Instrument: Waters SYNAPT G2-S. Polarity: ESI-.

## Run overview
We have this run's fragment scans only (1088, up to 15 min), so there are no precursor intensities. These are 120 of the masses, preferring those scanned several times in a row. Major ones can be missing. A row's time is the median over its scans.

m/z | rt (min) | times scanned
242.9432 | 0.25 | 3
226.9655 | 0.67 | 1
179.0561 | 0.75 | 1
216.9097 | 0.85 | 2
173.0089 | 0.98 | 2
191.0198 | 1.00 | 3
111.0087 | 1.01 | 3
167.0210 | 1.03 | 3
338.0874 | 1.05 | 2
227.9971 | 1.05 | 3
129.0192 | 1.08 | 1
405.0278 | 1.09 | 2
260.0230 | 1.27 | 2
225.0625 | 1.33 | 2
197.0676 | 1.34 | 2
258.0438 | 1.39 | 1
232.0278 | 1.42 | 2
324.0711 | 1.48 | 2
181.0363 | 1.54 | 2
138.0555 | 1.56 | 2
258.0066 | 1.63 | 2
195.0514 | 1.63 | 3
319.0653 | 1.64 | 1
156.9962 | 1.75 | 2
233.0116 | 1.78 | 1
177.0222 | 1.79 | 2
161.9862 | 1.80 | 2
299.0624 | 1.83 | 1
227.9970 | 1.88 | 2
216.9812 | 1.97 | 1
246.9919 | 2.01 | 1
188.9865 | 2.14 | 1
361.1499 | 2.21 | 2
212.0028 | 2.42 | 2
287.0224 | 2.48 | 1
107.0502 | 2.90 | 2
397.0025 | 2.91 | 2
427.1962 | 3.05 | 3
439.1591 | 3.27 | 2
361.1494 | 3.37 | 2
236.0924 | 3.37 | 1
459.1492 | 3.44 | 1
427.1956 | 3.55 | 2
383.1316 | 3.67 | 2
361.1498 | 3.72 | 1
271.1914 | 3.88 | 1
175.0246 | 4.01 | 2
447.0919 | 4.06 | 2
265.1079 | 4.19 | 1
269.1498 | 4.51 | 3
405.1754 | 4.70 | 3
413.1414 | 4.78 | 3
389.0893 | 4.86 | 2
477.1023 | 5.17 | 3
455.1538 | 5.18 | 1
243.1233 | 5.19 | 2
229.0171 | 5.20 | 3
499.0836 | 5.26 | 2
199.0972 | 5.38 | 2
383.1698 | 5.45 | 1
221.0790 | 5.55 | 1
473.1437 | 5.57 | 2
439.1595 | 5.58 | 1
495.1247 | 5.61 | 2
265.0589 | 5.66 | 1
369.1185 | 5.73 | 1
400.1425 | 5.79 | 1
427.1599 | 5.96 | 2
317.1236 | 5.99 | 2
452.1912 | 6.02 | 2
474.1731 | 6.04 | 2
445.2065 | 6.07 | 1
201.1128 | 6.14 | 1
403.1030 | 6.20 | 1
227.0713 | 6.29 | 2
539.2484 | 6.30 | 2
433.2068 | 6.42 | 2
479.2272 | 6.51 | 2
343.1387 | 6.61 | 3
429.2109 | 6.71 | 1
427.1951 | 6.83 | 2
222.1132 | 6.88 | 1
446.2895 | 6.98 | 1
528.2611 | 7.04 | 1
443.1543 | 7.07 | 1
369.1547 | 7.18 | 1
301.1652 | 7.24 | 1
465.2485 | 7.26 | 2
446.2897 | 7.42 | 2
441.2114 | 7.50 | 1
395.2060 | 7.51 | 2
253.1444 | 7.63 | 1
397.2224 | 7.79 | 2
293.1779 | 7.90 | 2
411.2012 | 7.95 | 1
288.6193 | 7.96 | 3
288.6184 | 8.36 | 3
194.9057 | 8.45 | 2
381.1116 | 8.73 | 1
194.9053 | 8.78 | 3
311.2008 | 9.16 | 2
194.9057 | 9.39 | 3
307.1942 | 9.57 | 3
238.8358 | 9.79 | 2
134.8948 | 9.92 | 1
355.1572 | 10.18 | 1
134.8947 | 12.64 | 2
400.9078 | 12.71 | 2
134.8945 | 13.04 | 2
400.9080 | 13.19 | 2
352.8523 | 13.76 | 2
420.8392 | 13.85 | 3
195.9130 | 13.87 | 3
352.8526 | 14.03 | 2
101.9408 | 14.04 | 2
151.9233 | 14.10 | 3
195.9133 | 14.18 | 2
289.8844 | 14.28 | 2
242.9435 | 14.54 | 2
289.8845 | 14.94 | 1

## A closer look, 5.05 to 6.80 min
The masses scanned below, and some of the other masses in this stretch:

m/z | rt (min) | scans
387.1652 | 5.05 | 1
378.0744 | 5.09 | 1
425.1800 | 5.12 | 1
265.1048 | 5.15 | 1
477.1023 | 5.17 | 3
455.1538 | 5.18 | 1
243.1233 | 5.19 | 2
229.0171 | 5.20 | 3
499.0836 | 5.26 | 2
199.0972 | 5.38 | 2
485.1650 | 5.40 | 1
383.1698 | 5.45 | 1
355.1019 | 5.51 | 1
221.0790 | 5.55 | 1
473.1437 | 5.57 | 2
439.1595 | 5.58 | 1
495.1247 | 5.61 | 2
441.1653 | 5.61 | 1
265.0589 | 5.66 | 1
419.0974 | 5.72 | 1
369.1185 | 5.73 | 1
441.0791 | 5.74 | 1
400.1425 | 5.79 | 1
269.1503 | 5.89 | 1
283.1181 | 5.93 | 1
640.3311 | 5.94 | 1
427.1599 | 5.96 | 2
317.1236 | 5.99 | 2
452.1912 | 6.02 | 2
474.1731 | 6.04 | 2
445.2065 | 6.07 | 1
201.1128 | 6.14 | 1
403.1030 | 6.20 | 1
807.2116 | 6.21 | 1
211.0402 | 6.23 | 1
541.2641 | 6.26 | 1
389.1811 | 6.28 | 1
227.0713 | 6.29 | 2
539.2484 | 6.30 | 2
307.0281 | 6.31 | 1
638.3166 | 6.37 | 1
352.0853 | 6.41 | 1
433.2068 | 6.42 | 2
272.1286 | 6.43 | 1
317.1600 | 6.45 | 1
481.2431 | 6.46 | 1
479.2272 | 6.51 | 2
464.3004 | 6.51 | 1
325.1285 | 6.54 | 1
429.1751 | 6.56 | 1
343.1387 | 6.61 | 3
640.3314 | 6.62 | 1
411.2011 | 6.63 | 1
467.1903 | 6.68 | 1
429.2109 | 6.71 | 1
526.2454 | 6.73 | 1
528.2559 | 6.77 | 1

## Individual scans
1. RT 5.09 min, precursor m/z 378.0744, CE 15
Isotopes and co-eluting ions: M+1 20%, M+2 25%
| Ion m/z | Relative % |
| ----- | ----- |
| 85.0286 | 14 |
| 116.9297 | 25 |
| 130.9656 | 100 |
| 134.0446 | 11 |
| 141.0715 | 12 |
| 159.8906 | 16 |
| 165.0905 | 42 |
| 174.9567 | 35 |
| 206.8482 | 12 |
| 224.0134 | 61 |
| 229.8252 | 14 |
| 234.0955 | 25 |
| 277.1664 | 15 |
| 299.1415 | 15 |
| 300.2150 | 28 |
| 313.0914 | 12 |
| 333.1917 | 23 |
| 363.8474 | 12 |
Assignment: Tentative formulas, best first: C17H17FN3O2S2- 0.33.

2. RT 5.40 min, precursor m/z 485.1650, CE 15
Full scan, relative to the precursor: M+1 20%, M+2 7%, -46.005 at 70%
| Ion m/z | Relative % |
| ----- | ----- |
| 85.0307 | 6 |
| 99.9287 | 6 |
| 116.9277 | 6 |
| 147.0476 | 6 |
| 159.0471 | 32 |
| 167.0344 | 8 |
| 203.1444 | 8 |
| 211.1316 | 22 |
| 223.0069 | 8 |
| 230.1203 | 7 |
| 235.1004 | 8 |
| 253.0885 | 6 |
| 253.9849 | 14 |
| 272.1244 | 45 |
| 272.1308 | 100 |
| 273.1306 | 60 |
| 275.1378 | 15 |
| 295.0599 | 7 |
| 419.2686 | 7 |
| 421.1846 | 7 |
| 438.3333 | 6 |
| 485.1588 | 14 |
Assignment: Tentative composition C22H29O12-. Another ion of the same compound would help confirm this.

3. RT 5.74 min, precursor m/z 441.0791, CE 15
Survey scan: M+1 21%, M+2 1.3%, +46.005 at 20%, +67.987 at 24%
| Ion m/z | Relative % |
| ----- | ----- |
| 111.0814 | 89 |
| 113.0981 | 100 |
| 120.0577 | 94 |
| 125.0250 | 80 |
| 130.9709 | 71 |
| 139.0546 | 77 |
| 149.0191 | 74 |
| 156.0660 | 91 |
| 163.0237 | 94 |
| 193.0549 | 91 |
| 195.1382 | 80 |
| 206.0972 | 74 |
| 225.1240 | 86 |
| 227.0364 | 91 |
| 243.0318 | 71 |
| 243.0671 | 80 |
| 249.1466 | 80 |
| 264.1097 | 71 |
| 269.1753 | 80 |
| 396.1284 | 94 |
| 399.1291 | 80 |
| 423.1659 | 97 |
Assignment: Tentative composition C20H18NaO10-. Another ion of the same compound would help confirm this.

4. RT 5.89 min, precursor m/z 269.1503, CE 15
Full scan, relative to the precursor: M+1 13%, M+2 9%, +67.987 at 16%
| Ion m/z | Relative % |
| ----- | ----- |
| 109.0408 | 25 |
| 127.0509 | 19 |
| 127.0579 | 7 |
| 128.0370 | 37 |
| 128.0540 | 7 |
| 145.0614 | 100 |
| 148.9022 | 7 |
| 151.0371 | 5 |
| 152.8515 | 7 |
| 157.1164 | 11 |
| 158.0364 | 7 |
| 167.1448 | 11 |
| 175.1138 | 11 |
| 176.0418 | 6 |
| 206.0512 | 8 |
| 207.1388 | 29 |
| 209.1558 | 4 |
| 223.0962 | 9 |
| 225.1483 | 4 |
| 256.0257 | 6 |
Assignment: Ion C13H21N2O4-, likely [M-H]- of C13H22N2O4; structure open. Confidence 0.90. Likely class: Carboxylic acids and derivatives. A better scan would help confirm this.

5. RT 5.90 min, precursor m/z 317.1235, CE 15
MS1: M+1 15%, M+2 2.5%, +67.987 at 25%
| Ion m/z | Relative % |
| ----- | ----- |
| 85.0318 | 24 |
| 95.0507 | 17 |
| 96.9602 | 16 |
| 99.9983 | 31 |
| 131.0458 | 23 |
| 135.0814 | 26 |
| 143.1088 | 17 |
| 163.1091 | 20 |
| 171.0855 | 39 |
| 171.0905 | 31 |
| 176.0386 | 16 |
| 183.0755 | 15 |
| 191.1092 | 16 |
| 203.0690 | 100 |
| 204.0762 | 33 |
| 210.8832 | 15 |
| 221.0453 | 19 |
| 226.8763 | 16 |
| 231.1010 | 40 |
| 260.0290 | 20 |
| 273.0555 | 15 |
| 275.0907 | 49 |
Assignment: Tentative composition C14H21O8-. A better scan would help confirm this. Some main peaks are unassigned, so the spectrum may be mixed.

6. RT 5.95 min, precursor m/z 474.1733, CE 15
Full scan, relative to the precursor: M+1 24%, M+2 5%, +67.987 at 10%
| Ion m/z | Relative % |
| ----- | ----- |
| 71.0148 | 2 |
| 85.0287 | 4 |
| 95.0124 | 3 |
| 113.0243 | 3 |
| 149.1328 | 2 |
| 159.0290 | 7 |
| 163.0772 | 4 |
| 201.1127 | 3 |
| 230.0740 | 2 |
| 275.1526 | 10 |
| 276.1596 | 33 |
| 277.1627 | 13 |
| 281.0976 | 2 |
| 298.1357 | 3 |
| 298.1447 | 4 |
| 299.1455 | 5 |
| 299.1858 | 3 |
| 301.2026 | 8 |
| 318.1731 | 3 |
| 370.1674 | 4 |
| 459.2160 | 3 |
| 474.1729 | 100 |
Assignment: Losses from the precursor: C6H8O6 to 298.1447. Ion C22H29NNaO9-, likely [M+Na-2H]- of C22H31NO9; structure open. Another ion of the same compound would help confirm this. Confidence 0.80.

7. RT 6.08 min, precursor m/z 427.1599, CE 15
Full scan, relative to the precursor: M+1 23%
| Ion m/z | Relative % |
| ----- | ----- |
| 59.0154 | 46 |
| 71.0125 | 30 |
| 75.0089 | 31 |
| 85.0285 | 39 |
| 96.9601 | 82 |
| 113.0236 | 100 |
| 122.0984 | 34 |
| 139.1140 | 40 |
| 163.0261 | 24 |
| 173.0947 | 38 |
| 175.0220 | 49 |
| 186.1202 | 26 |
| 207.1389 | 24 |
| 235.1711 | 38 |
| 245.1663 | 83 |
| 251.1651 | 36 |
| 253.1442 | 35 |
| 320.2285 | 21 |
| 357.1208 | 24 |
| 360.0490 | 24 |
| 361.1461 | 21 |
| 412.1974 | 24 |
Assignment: Tentative composition C20H27O10-.

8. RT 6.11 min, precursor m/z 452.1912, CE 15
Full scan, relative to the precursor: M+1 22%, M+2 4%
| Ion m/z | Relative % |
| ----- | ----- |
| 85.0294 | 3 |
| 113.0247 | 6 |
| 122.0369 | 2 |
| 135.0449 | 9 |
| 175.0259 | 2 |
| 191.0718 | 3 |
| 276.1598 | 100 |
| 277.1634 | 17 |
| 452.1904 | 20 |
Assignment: Appears at about the same time as scan 6, and the two masses fit one molecule, C22H31NO9, as [M+Na-2H]- there and [M-H]- here. The ion is then C22H30NO9-.
Ranked candidates for C22H31NO9 [M-H]-:
- O=C(O)C1OC(Oc2cc(CCCCC(=O)N3CCCCC3)ccc2O)C(O)C(O)C1O (in silico), p=0.07
- O=C(O)C1OC(Oc2ccc(CCCCC(=O)N3CCCCC3)cc2O)C(O)C(O)C1O (in silico), p=0.07
- not listed, p=0.86

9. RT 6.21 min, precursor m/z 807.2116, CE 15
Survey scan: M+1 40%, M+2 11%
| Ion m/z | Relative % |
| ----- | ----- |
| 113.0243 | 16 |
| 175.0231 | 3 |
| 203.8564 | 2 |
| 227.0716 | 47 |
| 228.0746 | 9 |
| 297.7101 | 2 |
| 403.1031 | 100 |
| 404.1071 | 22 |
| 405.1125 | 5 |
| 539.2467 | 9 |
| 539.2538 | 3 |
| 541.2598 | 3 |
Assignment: Tentative composition C40H39O18-. Another ion of the same compound would help confirm this. Confidence 0.60.

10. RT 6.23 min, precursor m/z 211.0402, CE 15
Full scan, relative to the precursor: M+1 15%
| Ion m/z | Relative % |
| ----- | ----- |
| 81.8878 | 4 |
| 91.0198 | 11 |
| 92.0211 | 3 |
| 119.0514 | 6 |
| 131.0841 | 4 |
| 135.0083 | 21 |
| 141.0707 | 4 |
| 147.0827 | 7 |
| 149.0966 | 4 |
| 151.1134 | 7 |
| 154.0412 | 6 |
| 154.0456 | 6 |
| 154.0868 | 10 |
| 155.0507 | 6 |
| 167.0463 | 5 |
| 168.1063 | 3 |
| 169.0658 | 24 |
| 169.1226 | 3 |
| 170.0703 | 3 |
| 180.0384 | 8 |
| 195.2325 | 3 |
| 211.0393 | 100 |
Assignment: Ion C13H7O3-, likely [M-H]- of C13H8O3; structure open.

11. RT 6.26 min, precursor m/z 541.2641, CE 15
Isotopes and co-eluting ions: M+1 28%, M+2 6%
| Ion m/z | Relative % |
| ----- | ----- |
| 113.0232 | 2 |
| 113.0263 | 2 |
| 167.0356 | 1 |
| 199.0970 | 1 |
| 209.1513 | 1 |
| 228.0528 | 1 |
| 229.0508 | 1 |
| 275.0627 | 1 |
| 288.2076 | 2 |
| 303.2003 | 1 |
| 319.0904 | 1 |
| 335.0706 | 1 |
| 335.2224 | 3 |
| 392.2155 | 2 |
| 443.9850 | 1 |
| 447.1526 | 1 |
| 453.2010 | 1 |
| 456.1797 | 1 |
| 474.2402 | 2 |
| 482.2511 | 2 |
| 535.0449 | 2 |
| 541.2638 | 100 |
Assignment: Tentative composition C27H41O11-. Another ion of the same compound would help confirm this.

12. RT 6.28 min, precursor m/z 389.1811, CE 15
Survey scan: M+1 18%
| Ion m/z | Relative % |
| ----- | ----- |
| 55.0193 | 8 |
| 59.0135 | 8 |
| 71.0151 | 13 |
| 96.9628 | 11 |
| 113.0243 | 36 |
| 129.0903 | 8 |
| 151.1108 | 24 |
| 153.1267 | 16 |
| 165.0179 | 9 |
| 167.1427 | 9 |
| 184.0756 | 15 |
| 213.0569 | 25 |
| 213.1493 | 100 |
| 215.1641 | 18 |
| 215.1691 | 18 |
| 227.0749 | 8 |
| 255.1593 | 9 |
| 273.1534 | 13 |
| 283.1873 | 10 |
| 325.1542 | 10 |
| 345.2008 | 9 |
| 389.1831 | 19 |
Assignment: Losses from the precursor: C6H8O6 to 213.1493. Tentative composition C18H29O9-. Confidence 0.57.

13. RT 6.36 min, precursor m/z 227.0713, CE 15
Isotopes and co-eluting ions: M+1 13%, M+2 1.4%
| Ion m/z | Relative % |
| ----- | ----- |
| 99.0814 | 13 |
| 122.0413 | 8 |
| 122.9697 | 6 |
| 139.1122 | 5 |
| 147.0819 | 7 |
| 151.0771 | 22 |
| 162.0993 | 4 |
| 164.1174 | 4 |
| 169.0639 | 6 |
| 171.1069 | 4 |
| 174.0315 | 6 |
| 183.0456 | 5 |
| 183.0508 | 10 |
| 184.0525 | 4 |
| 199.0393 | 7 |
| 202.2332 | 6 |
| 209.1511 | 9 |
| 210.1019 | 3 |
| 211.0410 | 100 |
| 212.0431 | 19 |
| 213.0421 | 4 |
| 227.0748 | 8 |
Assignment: Fragments: 211.0410 C13H7O3-, 199.0393 C12H7O3-, 183.0456 C12H7O2-. Ion C14H11O3-, likely [M-H]- of C14H12O3; structure open. Confidence 0.90.

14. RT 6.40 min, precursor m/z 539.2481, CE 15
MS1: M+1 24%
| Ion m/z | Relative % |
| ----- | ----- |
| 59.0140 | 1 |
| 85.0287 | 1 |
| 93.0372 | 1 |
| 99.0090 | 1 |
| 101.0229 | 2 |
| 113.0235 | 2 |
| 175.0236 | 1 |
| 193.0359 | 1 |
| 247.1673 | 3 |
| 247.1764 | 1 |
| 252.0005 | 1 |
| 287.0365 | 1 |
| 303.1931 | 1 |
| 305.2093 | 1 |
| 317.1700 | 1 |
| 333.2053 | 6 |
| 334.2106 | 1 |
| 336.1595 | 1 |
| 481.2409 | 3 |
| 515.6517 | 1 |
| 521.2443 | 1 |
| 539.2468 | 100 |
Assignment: Tentative composition C27H39O11-. Another ion of the same compound would help confirm this. Confidence 0.69.

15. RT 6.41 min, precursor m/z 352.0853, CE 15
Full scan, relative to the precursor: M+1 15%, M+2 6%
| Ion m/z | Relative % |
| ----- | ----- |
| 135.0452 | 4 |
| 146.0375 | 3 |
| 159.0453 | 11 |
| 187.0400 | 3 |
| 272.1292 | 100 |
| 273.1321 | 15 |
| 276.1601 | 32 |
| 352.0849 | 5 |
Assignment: Assigned ions: 272.1292 C16H18NO3-, 159.0453 C10H7O2-. Ion C16H18NO6S-, likely [M-H]- of C16H19NO6S; structure open. Confidence 0.95.

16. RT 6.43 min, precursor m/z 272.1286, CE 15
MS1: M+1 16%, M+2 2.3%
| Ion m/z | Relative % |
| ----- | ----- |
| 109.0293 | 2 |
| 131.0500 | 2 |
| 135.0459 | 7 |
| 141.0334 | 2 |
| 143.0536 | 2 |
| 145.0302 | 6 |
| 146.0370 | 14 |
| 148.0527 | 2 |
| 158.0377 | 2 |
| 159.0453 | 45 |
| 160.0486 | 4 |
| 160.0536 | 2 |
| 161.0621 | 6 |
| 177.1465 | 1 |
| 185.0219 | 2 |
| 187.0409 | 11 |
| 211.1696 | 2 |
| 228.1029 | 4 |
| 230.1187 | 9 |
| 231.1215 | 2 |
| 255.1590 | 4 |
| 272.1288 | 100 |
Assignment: Assigned product ions: 230.1187 C14H16NO2-, 187.0409 C11H7O3-, 159.0453 C10H7O2-, 135.0459 C8H7O2-. The ion is C16H18NO3-. Confidence 1.00.

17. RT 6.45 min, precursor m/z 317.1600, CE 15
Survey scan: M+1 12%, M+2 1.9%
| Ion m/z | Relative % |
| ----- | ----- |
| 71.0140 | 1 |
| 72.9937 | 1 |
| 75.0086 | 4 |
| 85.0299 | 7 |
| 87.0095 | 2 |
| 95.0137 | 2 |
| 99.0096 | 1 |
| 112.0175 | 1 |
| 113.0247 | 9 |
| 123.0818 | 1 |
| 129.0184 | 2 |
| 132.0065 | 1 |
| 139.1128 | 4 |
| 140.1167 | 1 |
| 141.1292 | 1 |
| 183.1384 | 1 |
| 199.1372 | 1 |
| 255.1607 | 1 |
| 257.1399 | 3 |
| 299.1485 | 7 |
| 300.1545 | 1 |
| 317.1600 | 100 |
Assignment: Peaks explained: 299.1485 C15H23O6-, 113.0247 C5H5O3-. Tentative composition C15H25O7-. Confidence 0.88.

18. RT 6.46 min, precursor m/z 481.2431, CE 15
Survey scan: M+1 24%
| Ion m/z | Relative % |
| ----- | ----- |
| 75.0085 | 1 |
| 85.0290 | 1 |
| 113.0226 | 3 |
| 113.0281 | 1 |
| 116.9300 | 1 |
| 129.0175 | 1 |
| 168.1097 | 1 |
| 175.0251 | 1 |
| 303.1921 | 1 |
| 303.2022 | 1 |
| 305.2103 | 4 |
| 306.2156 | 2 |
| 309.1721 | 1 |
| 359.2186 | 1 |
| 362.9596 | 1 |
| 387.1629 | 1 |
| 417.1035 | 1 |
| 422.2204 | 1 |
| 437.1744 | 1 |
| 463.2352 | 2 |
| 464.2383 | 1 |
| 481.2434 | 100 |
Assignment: Losses from the precursor: H2O to 463.2352, C6H8O6 to 305.2103. Tentative composition C25H37O9-.

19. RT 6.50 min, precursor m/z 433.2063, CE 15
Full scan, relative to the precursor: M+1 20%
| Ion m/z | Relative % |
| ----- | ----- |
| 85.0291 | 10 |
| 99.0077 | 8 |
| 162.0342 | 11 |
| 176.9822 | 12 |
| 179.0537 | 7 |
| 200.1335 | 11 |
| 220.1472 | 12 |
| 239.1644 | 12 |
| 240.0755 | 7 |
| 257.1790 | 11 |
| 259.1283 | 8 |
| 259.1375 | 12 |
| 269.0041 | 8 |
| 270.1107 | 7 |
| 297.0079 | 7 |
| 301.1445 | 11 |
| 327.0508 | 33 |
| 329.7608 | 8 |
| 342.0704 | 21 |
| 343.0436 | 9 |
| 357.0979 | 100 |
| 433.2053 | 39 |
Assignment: The ion is C20H33O10-. A better scan would help confirm this. Some main peaks are unassigned, so the spectrum may be mixed.

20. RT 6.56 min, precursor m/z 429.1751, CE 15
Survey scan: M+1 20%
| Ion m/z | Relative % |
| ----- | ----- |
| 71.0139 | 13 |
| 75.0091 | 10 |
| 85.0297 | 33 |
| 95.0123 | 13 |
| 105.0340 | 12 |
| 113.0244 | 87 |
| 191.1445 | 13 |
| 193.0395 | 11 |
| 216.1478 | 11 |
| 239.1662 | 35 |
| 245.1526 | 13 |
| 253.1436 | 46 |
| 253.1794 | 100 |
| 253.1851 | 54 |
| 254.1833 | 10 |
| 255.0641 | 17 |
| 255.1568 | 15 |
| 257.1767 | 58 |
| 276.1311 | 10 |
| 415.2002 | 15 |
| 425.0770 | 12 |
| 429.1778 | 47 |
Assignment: Losses from the precursor: C6H8O6 to 253.1436.

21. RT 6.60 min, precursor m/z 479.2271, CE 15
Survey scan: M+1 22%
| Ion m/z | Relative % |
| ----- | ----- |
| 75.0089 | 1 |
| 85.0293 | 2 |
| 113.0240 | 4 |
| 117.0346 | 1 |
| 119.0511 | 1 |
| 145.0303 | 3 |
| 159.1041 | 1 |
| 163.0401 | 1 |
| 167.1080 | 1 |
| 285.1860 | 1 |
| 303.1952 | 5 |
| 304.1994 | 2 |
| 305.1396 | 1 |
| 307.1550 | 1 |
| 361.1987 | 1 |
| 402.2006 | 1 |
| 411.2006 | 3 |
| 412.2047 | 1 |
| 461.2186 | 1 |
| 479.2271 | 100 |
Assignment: Losses from the precursor: H2O to 461.2186, C6H8O6 to 303.1952. Assigned product ions: 303.1952 C19H27O3-, 113.0240 C5H5O3-. Tentative composition C25H35O9-. Confidence 0.68.
Ranked candidates for C25H36O9 [M-H]-:
- 11-Oxo-androsterone glucuronide, CC12CC(=O)C3C(CCC4CC(OC5OC(C(=O)O)C(O)C(O)C5O)CCC43C)C1CCC2=O, p=0.19
- CC12CCC(=O)C=C1CCC1C2C(OC2OC(C(=O)O)C(O)C(O)C2O)CC2(C)C(O)CCC12, p=0.05
- CC12C=CC(=O)CC1CCC1(O)C2CCC2(C)C(OC3OC(C(=O)O)C(O)C(O)C3O)CCC21, p=0.04
- not listed, p=0.72

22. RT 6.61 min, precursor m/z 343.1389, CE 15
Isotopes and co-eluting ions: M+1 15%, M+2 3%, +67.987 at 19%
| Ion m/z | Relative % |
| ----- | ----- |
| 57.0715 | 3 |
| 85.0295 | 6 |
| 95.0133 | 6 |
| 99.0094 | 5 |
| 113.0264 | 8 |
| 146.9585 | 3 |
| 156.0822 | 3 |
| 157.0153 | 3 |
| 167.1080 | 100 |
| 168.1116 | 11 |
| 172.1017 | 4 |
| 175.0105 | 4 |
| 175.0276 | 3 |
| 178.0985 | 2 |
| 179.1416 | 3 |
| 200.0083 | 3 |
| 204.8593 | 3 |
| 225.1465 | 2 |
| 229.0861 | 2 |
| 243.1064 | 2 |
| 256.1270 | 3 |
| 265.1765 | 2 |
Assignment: Losses from the precursor: C6H8O6 to 167.1080. Ion C16H23O8-, likely [M-H]- of C16H24O8; structure open. A better scan would help confirm this. Confidence 0.93.

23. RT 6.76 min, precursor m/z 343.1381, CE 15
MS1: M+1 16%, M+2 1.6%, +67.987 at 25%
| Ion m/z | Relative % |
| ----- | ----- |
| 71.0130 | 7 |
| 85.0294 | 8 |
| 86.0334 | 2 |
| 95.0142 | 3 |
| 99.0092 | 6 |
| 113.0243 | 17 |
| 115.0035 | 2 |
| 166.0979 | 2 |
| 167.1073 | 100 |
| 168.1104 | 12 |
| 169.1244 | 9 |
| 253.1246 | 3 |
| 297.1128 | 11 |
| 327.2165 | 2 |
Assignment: Losses from the precursor: C6H8O6 to 167.1073. Ion C16H23O8-, likely [M-H]- of C16H24O8; structure open. A better scan would help confirm this. Confidence 0.73.

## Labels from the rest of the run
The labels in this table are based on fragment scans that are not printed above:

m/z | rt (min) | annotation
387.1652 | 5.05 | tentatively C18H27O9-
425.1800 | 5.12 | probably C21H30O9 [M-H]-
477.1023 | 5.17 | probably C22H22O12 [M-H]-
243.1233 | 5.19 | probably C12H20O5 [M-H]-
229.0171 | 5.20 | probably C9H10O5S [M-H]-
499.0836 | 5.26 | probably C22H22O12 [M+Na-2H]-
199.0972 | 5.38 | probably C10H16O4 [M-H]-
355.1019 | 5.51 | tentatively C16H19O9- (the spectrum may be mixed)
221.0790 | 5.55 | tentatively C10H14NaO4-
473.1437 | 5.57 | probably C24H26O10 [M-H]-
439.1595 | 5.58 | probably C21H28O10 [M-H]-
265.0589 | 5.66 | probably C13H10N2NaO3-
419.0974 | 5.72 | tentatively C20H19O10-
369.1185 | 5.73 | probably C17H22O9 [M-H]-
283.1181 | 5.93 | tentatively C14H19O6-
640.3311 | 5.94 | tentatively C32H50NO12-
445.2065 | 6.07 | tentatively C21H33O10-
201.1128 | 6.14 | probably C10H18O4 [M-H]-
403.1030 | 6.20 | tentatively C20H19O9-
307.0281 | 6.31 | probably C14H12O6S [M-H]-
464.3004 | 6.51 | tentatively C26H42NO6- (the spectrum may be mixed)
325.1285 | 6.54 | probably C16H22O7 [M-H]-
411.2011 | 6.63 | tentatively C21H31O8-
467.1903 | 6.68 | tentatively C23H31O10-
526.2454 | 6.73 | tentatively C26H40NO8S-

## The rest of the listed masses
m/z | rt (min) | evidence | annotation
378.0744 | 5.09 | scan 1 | unknown
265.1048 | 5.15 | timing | probably [M+Na-2H]- of the molecule that gives 243.1233 (C12H20O5)
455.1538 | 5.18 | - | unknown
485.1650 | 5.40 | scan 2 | tentatively C22H29O12-
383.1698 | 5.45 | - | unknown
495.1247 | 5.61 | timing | probably [M+Na-2H]- of the molecule that gives 473.1437 (C24H26O10)
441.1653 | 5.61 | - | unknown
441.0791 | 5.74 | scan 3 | tentatively C20H18NaO10-
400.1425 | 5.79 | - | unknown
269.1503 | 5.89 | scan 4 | probably C13H22N2O4 [M-H]-
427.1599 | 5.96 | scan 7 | tentatively C20H27O10-
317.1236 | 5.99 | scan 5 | tentatively C14H21O8- (the spectrum may be mixed)
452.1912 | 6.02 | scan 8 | probably C22H31NO9 [M-H]-
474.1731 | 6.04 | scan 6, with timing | probably [M+Na-2H]- of the molecule that gives 452.1912 (C22H31NO9)
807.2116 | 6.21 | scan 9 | tentatively C40H39O18-
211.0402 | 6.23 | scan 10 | probably C13H8O3 [M-H]-
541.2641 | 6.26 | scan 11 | tentatively C27H41O11-
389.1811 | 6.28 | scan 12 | tentatively C18H29O9-
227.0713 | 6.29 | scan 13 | probably C14H12O3 [M-H]-
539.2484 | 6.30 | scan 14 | tentatively C27H39O11-
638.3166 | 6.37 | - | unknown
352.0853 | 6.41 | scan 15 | probably C16H19NO6S [M-H]-
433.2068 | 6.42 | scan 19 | probably C20H33O10- (the spectrum may be mixed)
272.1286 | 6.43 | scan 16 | C16H18NO3-
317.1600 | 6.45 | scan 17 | tentatively C15H25O7-
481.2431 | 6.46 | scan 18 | tentatively C25H37O9-
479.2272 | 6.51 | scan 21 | tentatively C25H35O9-
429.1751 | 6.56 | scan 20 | unknown
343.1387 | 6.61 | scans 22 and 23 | probably C16H24O8 [M-H]-
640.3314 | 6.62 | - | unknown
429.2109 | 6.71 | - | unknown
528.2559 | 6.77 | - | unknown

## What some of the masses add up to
- At 5.19 min, 2 masses probably come from one molecule, C12H20O5: 243.1233 [M-H]- and 265.1048 [M+Na-2H]-.
- At 5.57 min, 2 masses probably come from one molecule, C24H26O10: 473.1437 [M-H]- and 495.1247 [M+Na-2H]-.
- At 6.02 min, 2 masses probably come from one molecule, C22H31NO9: 452.1912 [M-H]- and 474.1731 [M+Na-2H]-.